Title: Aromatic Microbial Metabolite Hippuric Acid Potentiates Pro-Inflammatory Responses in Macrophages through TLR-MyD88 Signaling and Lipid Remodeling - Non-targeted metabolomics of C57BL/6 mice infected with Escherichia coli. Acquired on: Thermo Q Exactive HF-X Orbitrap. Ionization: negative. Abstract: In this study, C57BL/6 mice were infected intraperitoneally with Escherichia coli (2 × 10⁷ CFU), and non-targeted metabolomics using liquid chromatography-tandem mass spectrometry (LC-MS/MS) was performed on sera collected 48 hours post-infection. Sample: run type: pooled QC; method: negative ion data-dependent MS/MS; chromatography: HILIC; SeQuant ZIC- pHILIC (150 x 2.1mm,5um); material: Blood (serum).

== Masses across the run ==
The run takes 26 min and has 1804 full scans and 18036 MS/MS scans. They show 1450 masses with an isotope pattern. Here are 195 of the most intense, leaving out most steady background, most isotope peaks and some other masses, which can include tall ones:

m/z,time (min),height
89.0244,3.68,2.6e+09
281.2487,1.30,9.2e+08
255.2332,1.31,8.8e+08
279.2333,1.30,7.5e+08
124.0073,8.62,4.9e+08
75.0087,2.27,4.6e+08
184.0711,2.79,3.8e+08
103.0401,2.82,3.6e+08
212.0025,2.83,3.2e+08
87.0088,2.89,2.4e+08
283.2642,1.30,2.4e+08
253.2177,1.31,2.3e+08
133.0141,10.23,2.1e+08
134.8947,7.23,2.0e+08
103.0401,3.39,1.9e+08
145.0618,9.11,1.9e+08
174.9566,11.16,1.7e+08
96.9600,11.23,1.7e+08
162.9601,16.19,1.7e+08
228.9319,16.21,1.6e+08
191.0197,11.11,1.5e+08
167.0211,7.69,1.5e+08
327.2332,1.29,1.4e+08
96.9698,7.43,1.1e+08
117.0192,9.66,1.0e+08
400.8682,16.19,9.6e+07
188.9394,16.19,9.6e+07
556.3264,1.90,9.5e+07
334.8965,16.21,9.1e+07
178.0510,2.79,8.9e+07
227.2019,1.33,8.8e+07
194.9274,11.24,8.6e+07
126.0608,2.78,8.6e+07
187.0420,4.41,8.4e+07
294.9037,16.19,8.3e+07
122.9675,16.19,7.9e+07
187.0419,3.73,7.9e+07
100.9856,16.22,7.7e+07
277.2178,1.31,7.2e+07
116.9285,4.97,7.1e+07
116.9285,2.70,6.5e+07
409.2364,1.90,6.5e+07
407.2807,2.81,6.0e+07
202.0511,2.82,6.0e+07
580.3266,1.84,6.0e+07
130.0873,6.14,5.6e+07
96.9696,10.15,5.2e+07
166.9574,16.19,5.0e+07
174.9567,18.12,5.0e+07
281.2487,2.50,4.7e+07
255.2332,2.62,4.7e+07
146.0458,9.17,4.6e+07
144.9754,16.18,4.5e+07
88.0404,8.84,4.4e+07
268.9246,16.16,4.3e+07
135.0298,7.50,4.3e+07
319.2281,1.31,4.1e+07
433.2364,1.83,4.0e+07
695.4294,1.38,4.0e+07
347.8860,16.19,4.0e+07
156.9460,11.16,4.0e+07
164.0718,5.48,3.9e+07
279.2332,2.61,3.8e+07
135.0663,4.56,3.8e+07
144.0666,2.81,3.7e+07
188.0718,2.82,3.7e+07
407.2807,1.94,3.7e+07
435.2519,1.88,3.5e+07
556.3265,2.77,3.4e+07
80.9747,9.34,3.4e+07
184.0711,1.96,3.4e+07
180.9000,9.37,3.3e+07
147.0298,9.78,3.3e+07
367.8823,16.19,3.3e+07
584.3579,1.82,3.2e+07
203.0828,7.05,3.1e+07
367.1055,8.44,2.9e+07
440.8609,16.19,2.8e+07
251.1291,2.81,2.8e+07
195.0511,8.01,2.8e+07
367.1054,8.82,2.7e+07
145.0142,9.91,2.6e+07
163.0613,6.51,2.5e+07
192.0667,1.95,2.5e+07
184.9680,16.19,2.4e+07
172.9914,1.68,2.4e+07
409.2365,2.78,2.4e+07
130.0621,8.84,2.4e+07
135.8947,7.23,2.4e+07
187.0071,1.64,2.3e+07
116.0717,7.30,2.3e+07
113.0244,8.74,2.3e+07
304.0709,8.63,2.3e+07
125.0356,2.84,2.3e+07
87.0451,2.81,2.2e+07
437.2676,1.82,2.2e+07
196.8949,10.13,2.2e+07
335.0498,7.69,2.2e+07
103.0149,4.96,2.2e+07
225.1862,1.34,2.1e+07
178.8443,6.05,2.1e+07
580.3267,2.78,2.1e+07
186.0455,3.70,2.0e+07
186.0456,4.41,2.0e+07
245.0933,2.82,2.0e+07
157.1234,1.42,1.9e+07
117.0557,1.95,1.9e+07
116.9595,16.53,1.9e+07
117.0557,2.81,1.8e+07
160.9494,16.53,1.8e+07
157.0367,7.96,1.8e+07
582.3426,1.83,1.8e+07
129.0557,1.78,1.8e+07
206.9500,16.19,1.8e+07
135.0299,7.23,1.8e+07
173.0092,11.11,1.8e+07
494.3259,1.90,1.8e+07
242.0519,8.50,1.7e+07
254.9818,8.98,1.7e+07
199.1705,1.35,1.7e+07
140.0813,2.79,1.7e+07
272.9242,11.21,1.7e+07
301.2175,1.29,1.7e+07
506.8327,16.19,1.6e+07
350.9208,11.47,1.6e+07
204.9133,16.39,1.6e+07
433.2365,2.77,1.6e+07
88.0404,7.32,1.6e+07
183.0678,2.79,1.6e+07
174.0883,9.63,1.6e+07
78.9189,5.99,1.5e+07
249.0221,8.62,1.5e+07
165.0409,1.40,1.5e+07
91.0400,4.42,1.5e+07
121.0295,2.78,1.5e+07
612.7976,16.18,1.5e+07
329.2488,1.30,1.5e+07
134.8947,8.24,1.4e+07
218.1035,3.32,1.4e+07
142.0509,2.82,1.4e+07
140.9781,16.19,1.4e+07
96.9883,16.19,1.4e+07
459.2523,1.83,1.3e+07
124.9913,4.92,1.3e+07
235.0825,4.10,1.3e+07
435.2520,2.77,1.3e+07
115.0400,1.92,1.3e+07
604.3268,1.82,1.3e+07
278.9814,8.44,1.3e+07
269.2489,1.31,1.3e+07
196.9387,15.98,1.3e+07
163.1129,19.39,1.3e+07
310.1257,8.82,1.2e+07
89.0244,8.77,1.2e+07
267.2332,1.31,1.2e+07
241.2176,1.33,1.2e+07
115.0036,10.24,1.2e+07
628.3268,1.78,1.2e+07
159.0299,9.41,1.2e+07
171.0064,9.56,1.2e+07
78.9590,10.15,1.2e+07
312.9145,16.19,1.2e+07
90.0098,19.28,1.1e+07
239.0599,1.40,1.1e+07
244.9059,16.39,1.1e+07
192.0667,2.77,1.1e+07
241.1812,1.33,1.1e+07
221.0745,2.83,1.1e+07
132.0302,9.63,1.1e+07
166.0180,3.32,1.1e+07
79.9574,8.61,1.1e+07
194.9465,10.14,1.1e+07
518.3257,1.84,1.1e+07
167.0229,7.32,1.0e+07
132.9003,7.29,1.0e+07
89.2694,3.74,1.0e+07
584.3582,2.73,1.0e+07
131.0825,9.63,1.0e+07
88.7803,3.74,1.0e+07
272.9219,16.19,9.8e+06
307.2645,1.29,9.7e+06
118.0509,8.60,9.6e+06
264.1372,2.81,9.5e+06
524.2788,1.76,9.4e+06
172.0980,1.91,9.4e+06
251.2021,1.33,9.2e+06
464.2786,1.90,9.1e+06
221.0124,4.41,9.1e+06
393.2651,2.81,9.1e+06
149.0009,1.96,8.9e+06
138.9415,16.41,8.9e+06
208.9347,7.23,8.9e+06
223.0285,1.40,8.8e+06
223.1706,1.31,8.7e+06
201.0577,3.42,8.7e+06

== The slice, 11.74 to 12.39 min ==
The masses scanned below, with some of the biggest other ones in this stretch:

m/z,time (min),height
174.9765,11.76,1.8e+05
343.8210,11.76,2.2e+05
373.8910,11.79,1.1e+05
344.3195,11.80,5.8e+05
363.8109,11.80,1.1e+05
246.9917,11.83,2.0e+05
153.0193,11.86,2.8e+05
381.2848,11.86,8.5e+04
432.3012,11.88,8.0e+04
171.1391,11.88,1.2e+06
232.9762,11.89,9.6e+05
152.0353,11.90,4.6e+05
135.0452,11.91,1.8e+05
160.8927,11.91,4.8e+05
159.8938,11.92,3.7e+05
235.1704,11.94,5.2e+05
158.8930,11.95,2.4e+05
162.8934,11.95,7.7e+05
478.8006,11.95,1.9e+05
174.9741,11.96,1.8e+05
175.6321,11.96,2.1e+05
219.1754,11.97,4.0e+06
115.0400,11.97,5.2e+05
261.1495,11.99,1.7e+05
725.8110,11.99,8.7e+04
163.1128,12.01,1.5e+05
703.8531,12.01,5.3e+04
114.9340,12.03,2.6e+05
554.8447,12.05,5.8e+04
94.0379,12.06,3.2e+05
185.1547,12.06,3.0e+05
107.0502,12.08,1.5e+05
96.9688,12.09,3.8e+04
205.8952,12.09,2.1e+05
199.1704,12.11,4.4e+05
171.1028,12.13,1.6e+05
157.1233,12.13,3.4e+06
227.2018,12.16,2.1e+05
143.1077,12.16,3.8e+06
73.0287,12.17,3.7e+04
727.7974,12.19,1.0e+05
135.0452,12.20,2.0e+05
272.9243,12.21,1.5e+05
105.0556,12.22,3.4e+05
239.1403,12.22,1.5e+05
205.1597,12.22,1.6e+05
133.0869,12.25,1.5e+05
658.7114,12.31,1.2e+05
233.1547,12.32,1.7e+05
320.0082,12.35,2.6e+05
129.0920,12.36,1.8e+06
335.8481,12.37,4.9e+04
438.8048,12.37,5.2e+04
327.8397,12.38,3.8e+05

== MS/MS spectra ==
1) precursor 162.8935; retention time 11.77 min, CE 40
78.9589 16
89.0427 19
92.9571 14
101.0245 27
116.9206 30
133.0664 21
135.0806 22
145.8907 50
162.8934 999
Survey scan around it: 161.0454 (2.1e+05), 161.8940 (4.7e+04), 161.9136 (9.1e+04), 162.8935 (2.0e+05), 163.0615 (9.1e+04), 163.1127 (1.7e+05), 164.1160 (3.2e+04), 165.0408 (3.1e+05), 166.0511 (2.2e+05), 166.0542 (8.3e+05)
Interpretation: Likely inorganic or metal-containing ion. The spectrum may be mixed.

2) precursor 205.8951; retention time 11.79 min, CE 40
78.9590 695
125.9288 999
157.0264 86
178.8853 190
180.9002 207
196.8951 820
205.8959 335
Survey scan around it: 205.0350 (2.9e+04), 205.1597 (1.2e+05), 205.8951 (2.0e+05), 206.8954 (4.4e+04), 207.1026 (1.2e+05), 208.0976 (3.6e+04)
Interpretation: Likely inorganic or metal-containing ion.

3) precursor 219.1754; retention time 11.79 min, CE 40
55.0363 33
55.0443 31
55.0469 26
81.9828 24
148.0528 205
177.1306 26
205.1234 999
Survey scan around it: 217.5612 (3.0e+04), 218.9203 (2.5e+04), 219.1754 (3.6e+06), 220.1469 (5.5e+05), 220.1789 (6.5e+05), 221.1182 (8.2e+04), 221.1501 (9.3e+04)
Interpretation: Best ion formula, uncertain: C15H23O-. Much of the strong signal is not assigned to this ion.

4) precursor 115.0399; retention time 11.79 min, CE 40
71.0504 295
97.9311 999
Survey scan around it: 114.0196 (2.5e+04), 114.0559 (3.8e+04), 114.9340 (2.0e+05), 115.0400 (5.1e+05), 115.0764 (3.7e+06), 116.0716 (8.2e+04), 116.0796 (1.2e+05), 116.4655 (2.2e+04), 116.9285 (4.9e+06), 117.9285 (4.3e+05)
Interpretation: Likely formula C5H8O3 ([M-H]-, ion C5H7O3-). The spectrum may be mixed.

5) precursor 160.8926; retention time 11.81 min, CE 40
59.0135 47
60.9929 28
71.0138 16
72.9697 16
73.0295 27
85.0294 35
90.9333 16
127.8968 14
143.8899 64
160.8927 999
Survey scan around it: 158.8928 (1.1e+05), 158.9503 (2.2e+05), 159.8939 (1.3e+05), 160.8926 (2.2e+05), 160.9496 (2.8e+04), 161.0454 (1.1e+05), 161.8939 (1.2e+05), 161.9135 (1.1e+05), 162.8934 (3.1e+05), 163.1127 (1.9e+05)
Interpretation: Unassigned.

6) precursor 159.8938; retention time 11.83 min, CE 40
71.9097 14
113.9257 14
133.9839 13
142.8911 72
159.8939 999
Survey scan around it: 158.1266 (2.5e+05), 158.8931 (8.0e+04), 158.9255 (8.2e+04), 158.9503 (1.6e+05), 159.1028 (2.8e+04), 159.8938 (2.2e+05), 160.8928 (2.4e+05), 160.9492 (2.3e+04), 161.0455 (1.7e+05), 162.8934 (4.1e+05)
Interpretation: Likely inorganic or metal-containing ion.

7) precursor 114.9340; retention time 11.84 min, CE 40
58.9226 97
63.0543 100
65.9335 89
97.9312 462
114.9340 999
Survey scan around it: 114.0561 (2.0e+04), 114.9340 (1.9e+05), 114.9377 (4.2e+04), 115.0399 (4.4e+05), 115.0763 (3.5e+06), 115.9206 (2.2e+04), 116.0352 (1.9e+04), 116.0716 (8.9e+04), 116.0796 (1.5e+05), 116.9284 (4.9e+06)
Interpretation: Likely inorganic or metal-containing ion. The spectrum may be mixed.

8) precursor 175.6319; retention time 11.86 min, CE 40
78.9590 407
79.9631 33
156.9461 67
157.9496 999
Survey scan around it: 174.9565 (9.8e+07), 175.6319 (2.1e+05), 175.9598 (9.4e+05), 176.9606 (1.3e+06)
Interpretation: Likely inorganic or metal-containing ion. The spectrum may be mixed.

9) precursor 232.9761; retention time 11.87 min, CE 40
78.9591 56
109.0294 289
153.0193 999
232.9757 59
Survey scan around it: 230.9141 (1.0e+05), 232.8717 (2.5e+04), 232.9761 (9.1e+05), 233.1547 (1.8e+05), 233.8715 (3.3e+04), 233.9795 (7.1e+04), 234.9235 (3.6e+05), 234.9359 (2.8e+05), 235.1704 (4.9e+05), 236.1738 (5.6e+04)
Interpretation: Likely formula C7H6O7S ([M-H]-, ion C7H5O7S-).
Peaks:
109.0294 C6H5O2-
153.0193 C7H5O4- loss of SO3
232.9757 C7H5O7S- precursor

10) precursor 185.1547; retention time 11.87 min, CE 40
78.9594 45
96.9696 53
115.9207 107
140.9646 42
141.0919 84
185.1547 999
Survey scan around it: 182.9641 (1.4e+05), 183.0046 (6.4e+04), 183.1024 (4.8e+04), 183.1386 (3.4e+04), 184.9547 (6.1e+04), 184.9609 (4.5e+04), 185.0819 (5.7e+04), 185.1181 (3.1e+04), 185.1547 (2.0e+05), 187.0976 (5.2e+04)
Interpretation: Likely formula C11H22O2 ([M-H]-, ion C11H21O2-).

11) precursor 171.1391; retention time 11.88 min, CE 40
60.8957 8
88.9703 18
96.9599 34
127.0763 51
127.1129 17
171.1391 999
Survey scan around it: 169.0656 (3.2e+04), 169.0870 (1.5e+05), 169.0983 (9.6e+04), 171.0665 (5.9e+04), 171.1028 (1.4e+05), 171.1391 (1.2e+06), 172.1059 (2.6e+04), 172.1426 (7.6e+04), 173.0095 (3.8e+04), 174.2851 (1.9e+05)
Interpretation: Likely formula C10H20O2 ([M-H]-, ion C10H19O2-).
Peaks:
127.0763 C7H11O2- loss of C3H8
127.1129 C8H15O- loss of C2H4O
171.1391 C10H19O2- precursor

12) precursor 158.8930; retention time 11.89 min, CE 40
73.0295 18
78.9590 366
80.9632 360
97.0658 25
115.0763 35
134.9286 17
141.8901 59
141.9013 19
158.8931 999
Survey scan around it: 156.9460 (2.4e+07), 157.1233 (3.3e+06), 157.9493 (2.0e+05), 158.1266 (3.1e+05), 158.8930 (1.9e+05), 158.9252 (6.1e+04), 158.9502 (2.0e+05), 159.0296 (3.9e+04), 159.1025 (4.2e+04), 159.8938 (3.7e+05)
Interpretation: Likely inorganic or metal-containing ion. The spectrum may be mixed.

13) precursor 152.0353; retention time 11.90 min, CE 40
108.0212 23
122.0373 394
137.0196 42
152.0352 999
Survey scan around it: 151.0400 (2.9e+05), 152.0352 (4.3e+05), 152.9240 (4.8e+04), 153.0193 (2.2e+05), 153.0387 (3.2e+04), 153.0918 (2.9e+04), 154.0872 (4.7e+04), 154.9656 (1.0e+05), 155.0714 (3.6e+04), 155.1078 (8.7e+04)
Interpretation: Likely formula C7H7NO3 ([M-H]-, ion C7H6NO3-).

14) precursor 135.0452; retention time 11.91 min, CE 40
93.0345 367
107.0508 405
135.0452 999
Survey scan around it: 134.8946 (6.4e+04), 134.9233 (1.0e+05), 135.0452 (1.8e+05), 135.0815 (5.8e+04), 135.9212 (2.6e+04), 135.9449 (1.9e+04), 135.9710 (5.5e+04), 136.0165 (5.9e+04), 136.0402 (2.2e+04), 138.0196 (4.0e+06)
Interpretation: Likely formula C8H8O2 ([M-H]-, ion C8H7O2-). The spectrum may be mixed.
Peaks:
93.0345 C6H5O- loss of C2H2O
107.0508 C7H7O- loss of CO
135.0452 C8H7O2- precursor
Chance of each structure for C8H8O2 [M-H]-:
Phenylacetic acid, O=C(O)Cc1ccccc1 (0.12)
2'-Hydroxyacetophenone, CC(=O)c1ccccc1O (0.09)
2-Hydroxyacetophenone, O=C(CO)c1ccccc1 (0.05)
4-Hydroxyphenylacetaldehyde, O=CCc1ccc(O)cc1 (0.04)
Benzyl formate, O=COCc1ccccc1 (0.03)
not listed (0.67)

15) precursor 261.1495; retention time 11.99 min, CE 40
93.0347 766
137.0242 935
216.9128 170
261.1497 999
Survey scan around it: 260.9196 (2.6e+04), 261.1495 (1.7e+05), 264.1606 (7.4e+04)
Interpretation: [M-H]- of C16H22O3; a weak lead is Homosalate, CC1CC(OC(=O)c2ccccc2O)CC(C)(C)C1 or something close to it.
Peaks:
93.0347 C6H5O-
137.0242 C7H5O3-
261.1497 C16H21O3- precursor
Chance of each structure for C16H22O3 [M-H]-:
Homosalate, CC1CC(OC(=O)c2ccccc2O)CC(C)(C)C1 (0.29)
[(E)-non-6-enyl] 4-hydroxybenzoate, CCC=CCCCCCOC(=O)c1ccc(O)cc1 (0.08)
not listed (0.63)

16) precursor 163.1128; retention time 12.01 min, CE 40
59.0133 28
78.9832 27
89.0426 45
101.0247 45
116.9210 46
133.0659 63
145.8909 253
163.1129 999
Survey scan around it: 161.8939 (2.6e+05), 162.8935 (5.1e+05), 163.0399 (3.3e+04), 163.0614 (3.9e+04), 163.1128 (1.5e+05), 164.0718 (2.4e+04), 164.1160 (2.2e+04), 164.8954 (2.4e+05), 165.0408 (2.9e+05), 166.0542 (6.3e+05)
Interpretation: Likely formula C11H16O ([M-H]-, ion C11H15O-). The spectrum may be mixed.

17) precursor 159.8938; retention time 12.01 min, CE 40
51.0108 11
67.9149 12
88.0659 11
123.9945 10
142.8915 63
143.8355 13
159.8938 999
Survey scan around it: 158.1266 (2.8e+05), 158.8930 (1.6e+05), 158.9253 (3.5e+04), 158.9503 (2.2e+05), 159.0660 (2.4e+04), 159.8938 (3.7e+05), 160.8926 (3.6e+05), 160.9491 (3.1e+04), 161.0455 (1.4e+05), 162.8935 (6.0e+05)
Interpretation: Likely inorganic or metal-containing ion.

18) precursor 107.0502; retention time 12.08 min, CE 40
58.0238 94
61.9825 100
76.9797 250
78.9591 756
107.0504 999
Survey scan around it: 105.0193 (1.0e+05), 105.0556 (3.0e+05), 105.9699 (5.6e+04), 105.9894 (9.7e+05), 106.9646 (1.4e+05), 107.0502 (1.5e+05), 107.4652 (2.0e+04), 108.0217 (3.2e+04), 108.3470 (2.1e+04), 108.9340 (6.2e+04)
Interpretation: Best ion formula, uncertain: C7H7O-. May be an in-source fragment. Much of the strong signal is not assigned to this ion. The spectrum may be mixed.

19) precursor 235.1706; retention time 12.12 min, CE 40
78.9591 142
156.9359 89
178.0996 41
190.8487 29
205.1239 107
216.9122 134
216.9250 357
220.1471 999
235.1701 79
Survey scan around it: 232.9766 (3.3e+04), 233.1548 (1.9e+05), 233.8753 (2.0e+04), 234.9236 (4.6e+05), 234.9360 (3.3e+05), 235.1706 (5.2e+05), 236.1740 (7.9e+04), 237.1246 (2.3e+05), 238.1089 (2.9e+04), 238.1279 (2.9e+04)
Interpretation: [M-H]- of C15H24O2; best candidate, uncertain: 2,6-di-tert-butyl-4-methoxyphenol, COc1cc(C(C)(C)C)c(O)c(C(C)(C)C)c1. The spectrum may be mixed.
Peaks:
205.1239 C13H17O2- loss of C2H6
220.1471 C14H20O2-•
235.1701 C15H23O2- precursor
Chance of each structure for C15H24O2 [M-H]-:
2,6-di-tert-butyl-4-methoxyphenol, COc1cc(C(C)(C)C)c(O)c(C(C)(C)C)c1 (0.55)
2,5-Di-tert-butyl-4-methoxyphenol, COc1cc(C(C)(C)C)c(O)cc1C(C)(C)C (0.17)
not listed (0.28)

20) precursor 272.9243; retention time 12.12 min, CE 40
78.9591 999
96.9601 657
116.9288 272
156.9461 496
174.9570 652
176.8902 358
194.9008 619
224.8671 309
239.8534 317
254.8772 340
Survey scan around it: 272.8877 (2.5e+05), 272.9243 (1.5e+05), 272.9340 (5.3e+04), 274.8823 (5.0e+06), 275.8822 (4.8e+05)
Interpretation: Likely inorganic or metal-containing ion. The spectrum may be mixed.

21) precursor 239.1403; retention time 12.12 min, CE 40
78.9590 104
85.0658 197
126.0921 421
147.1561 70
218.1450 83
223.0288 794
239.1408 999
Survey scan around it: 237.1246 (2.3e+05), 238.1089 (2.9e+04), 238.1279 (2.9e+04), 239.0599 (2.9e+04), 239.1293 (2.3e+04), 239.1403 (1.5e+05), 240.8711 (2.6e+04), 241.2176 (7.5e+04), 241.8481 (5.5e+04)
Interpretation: Best ion formula, uncertain: C12H19N2O3-.

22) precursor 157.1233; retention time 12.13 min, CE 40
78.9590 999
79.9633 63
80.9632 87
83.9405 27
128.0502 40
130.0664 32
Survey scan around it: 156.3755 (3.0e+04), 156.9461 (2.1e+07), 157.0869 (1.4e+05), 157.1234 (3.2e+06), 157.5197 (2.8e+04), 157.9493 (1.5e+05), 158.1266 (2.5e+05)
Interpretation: Best ion formula, uncertain: C9H17O2-. Much of the strong signal is not assigned to this ion. The spectrum may be mixed.

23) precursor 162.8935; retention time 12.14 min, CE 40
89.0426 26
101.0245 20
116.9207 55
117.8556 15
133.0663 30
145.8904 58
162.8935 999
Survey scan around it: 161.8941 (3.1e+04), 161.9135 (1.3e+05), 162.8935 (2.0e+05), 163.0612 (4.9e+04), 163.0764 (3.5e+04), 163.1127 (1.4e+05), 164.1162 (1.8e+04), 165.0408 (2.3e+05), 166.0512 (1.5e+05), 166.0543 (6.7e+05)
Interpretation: Likely inorganic or metal-containing ion. This scan alone may not settle the call. The spectrum may be mixed.

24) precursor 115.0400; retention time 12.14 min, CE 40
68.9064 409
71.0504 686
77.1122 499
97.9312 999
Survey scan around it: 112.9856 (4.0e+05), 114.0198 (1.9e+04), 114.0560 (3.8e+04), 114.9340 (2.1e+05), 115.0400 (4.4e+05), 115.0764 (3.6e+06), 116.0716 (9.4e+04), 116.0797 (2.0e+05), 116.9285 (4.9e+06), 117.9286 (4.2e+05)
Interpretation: Likely formula C5H8O3 ([M-H]-, ion C5H7O3-). The spectrum may be mixed.

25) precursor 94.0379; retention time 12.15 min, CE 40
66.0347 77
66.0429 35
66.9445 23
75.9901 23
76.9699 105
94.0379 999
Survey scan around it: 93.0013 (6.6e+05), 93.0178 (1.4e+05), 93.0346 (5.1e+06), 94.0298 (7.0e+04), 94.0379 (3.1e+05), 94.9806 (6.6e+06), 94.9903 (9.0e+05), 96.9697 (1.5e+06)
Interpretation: Mass differences fit CO to 66.0429.

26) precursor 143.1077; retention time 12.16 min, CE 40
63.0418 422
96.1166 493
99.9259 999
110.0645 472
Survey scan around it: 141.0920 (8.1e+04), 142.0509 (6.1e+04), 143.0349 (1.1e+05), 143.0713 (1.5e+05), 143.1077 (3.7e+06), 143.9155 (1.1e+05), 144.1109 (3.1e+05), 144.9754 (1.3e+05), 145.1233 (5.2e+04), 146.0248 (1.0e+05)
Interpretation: Ion formula C8H15O2-; adduct and structure open. Much of the strong signal is not assigned to this ion.

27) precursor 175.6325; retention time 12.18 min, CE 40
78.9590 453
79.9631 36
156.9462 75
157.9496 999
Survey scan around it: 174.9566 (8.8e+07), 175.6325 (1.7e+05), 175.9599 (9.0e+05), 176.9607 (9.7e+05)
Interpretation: Likely inorganic or metal-containing ion. The spectrum may be mixed.

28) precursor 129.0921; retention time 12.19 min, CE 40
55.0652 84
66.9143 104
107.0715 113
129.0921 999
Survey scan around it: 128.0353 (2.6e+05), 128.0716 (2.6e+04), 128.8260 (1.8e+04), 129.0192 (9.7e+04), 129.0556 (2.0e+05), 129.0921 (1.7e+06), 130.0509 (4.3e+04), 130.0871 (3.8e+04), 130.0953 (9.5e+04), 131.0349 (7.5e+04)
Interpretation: Ion formula C7H13O2-; adduct and structure open.

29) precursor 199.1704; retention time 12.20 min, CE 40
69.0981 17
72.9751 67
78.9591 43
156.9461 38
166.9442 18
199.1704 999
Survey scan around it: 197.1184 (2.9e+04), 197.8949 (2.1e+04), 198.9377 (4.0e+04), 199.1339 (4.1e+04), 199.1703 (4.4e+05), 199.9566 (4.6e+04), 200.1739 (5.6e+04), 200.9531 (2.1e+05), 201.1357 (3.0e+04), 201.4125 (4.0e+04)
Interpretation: Ion formula C12H23O2-; adduct and structure open.

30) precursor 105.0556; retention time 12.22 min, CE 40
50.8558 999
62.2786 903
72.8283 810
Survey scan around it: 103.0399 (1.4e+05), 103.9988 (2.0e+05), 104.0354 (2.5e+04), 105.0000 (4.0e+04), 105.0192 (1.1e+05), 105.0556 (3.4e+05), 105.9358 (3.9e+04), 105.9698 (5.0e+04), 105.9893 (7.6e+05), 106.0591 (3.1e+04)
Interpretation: Best ion formula, uncertain: C4H9O3-. Another ion of the same compound would help confirm this. Much of the strong signal is not assigned to this ion.

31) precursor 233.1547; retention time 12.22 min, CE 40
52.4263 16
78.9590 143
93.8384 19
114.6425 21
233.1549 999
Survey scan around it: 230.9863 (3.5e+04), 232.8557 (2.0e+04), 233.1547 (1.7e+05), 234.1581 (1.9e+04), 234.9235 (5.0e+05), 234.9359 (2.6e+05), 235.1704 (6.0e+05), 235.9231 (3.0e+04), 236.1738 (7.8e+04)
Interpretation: Best ion formula, uncertain: C15H21O2-. This scan alone may not settle the call.

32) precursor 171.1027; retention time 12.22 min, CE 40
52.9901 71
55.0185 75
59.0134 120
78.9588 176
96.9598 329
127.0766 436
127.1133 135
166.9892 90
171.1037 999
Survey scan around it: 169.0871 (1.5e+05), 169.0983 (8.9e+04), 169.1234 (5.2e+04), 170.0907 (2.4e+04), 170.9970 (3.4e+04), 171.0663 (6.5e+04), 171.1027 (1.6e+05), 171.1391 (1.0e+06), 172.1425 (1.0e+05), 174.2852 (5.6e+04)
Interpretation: Ion formula C9H15O3-; adduct and structure open.
Peaks:
55.0185 C3H3O-
59.0134 C2H3O2-
127.0766 C7H11O2- loss of C2H4O
127.1133 C8H15O- loss of CO2
171.1037 C9H15O3- precursor

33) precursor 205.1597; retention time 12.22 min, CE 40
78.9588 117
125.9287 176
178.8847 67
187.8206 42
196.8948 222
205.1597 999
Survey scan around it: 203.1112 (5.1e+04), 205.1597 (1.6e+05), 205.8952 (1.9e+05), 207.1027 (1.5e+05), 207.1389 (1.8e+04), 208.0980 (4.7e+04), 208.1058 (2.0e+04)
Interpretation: Best ion formula, uncertain: C14H21O-. The call may need more than this one scan.

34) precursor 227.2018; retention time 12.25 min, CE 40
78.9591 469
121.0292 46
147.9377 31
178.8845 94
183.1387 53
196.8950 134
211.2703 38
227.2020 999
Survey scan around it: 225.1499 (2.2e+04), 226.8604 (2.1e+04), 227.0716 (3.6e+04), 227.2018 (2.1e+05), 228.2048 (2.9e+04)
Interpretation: Best ion formula, uncertain: C14H27O2-.

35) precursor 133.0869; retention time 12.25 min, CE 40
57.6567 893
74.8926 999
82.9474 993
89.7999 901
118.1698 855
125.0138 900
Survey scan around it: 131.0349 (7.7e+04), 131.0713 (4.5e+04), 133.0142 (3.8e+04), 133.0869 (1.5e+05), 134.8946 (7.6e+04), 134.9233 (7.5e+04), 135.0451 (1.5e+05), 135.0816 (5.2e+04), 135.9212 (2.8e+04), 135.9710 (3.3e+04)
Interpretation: Best ion formula, uncertain: C6H13O3-. Much of the strong signal is not assigned to this ion.

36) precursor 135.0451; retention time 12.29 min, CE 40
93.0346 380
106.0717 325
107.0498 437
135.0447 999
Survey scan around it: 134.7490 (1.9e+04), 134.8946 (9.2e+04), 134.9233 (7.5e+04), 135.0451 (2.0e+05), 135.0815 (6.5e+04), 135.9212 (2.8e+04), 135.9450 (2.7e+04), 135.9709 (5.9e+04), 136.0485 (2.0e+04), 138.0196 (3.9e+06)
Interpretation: Likely formula C8H8O2 ([M-H]-, ion C8H7O2-).
Peaks:
93.0346 C6H5O- loss of C2H2O
107.0498 C7H7O- loss of CO
135.0447 C8H7O2- precursor
Chance of each structure for C8H8O2 [M-H]-:
Phenylacetic acid, O=C(O)Cc1ccccc1 (0.48)
2'-Hydroxyacetophenone, CC(=O)c1ccccc1O (0.21)
4-(oxiran-2-yl)phenol, Oc1ccc(C2CO2)cc1 (0.07)
not listed (0.24)

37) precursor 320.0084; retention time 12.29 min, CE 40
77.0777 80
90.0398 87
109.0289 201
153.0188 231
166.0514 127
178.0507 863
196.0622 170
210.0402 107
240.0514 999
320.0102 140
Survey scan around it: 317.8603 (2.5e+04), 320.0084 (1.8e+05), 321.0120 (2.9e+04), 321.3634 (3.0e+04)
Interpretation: Likely formula C10H11NO9S ([M-H]-, ion C10H10NO9S-).
Peaks:
109.0289 C6H5O2-
153.0188 C7H5O4-
166.0514 C8H8NO3-
178.0507 C9H8NO3-
196.0622 C9H10NO4-
210.0402 C9H8NO5-
240.0514 C10H10NO6- loss of SO3
320.0102 C10H10NO9S- precursor
Chance of each structure for C10H11NO9S [M-H]-:
O=C(NC(CO)C(=O)O)c1cccc(OS(=O)(=O)O)c1O (in silico) (0.08)
O=C(NC(CO)C(=O)O)c1cccc(O)c1OS(=O)(=O)O (in silico) (0.04)
not listed (0.88)

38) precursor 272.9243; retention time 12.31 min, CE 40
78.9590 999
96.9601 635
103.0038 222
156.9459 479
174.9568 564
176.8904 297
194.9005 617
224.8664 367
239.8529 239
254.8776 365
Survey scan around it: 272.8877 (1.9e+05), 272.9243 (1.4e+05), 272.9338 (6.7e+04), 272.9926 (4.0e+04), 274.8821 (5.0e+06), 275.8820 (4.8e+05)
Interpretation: Likely inorganic or metal-containing ion. The spectrum may be mixed.

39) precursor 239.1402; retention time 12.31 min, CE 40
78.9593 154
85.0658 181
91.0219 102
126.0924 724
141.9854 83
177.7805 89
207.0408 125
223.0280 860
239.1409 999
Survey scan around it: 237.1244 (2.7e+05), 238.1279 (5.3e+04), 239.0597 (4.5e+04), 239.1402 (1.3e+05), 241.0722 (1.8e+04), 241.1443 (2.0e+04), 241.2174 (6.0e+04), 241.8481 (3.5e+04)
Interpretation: Best ion formula, uncertain: C12H19N2O3-.

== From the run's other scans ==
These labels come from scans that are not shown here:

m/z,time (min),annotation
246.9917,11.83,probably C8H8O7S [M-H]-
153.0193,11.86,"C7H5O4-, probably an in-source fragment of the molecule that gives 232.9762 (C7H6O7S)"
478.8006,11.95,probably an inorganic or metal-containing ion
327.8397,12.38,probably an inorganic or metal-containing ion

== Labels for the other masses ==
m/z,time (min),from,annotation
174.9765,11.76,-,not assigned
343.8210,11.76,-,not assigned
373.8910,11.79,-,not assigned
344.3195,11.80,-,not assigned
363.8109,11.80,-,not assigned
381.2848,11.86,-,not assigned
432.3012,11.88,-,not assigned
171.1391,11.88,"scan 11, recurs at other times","probably C10H20O2 [M-H]- (perhaps background, or a peak's tail)"
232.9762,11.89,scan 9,probably C7H6O7S [M-H]-
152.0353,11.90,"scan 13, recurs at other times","probably C7H7NO3 [M-H]- (perhaps background, or a peak's tail)"
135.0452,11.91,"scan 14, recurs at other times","probably C8H8O2 [M-H]- (the spectrum may be mixed) (perhaps background, or a peak's tail)"
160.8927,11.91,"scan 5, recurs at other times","not assigned (perhaps background, or a peak's tail)"
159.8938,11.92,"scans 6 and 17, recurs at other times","probably an inorganic or metal-containing ion (perhaps background, or a peak's tail)"
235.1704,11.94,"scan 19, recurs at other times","tentatively 2,6-di-tert-butyl-4-methoxyphenol, C15H24O2 [M-H]- (the spectrum may be mixed), usually a lab contaminant (perhaps background, or a peak's tail)"
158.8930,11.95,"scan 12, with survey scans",probably an isotope peak of 156.8948
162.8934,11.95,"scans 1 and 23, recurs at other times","probably an inorganic or metal-containing ion (perhaps background, or a peak's tail)"
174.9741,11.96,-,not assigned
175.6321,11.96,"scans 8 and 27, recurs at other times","probably an inorganic or metal-containing ion (perhaps background, or a peak's tail)"
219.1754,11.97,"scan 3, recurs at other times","tentatively C15H23O- (the spectrum may be mixed) (perhaps background, or a peak's tail)"
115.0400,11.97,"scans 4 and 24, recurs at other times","probably C5H8O3 [M-H]- (the spectrum may be mixed) (perhaps background, or a peak's tail)"
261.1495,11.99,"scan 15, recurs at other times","tentatively Homosalate or an isomer, C16H22O3 [M-H]-, usually a lab contaminant (perhaps background, or a peak's tail)"
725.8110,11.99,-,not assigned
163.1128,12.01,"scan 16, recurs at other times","probably C11H16O [M-H]- (the spectrum may be mixed) (perhaps background, or a peak's tail)"
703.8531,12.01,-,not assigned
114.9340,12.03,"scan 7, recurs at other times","probably an inorganic or metal-containing ion (perhaps background, or a peak's tail)"
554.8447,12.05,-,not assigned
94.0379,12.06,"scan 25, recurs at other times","not assigned (perhaps background, or a peak's tail)"
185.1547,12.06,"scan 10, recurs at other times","probably C11H22O2 [M-H]- (perhaps background, or a peak's tail)"
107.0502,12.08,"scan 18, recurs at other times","tentatively C7H7O- (the spectrum may be mixed) (perhaps background, or a peak's tail)"
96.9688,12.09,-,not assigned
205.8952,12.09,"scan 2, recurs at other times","probably an inorganic or metal-containing ion (perhaps background, or a peak's tail)"
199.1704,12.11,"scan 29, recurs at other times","probably C12H23O2- (perhaps background, or a peak's tail)"
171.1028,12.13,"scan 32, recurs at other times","C9H15O3- (perhaps background, or a peak's tail)"
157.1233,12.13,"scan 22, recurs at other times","tentatively C9H17O2- (the spectrum may be mixed) (perhaps background, or a peak's tail)"
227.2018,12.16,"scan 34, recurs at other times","tentatively C14H27O2- (perhaps background, or a peak's tail)"
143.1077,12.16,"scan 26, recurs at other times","probably C8H15O2- (the spectrum may be mixed) (perhaps background, or a peak's tail)"
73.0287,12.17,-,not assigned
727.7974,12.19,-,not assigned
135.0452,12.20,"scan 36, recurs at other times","probably C8H8O2 [M-H]- (perhaps background, or a peak's tail)"
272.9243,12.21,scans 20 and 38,probably an inorganic or metal-containing ion
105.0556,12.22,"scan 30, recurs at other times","tentatively C4H9O3- (the spectrum may be mixed) (perhaps background, or a peak's tail)"
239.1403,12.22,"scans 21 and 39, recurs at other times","tentatively C12H19N2O3- (perhaps background, or a peak's tail)"
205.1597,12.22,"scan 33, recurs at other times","tentatively C14H21O- (perhaps background, or a peak's tail)"
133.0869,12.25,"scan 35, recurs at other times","tentatively C6H13O3- (the spectrum may be mixed) (perhaps background, or a peak's tail)"
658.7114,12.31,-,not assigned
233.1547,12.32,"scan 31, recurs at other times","tentatively C15H21O2- (perhaps background, or a peak's tail)"
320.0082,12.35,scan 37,probably C10H11NO9S [M-H]-
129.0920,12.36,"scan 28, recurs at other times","probably C7H13O2- (perhaps background, or a peak's tail)"
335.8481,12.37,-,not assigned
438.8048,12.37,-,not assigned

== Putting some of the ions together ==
- At 11.89 min, 2 masses probably come from one molecule, C7H6O7S: 232.9762 [M-H]- and 153.0193 fragment.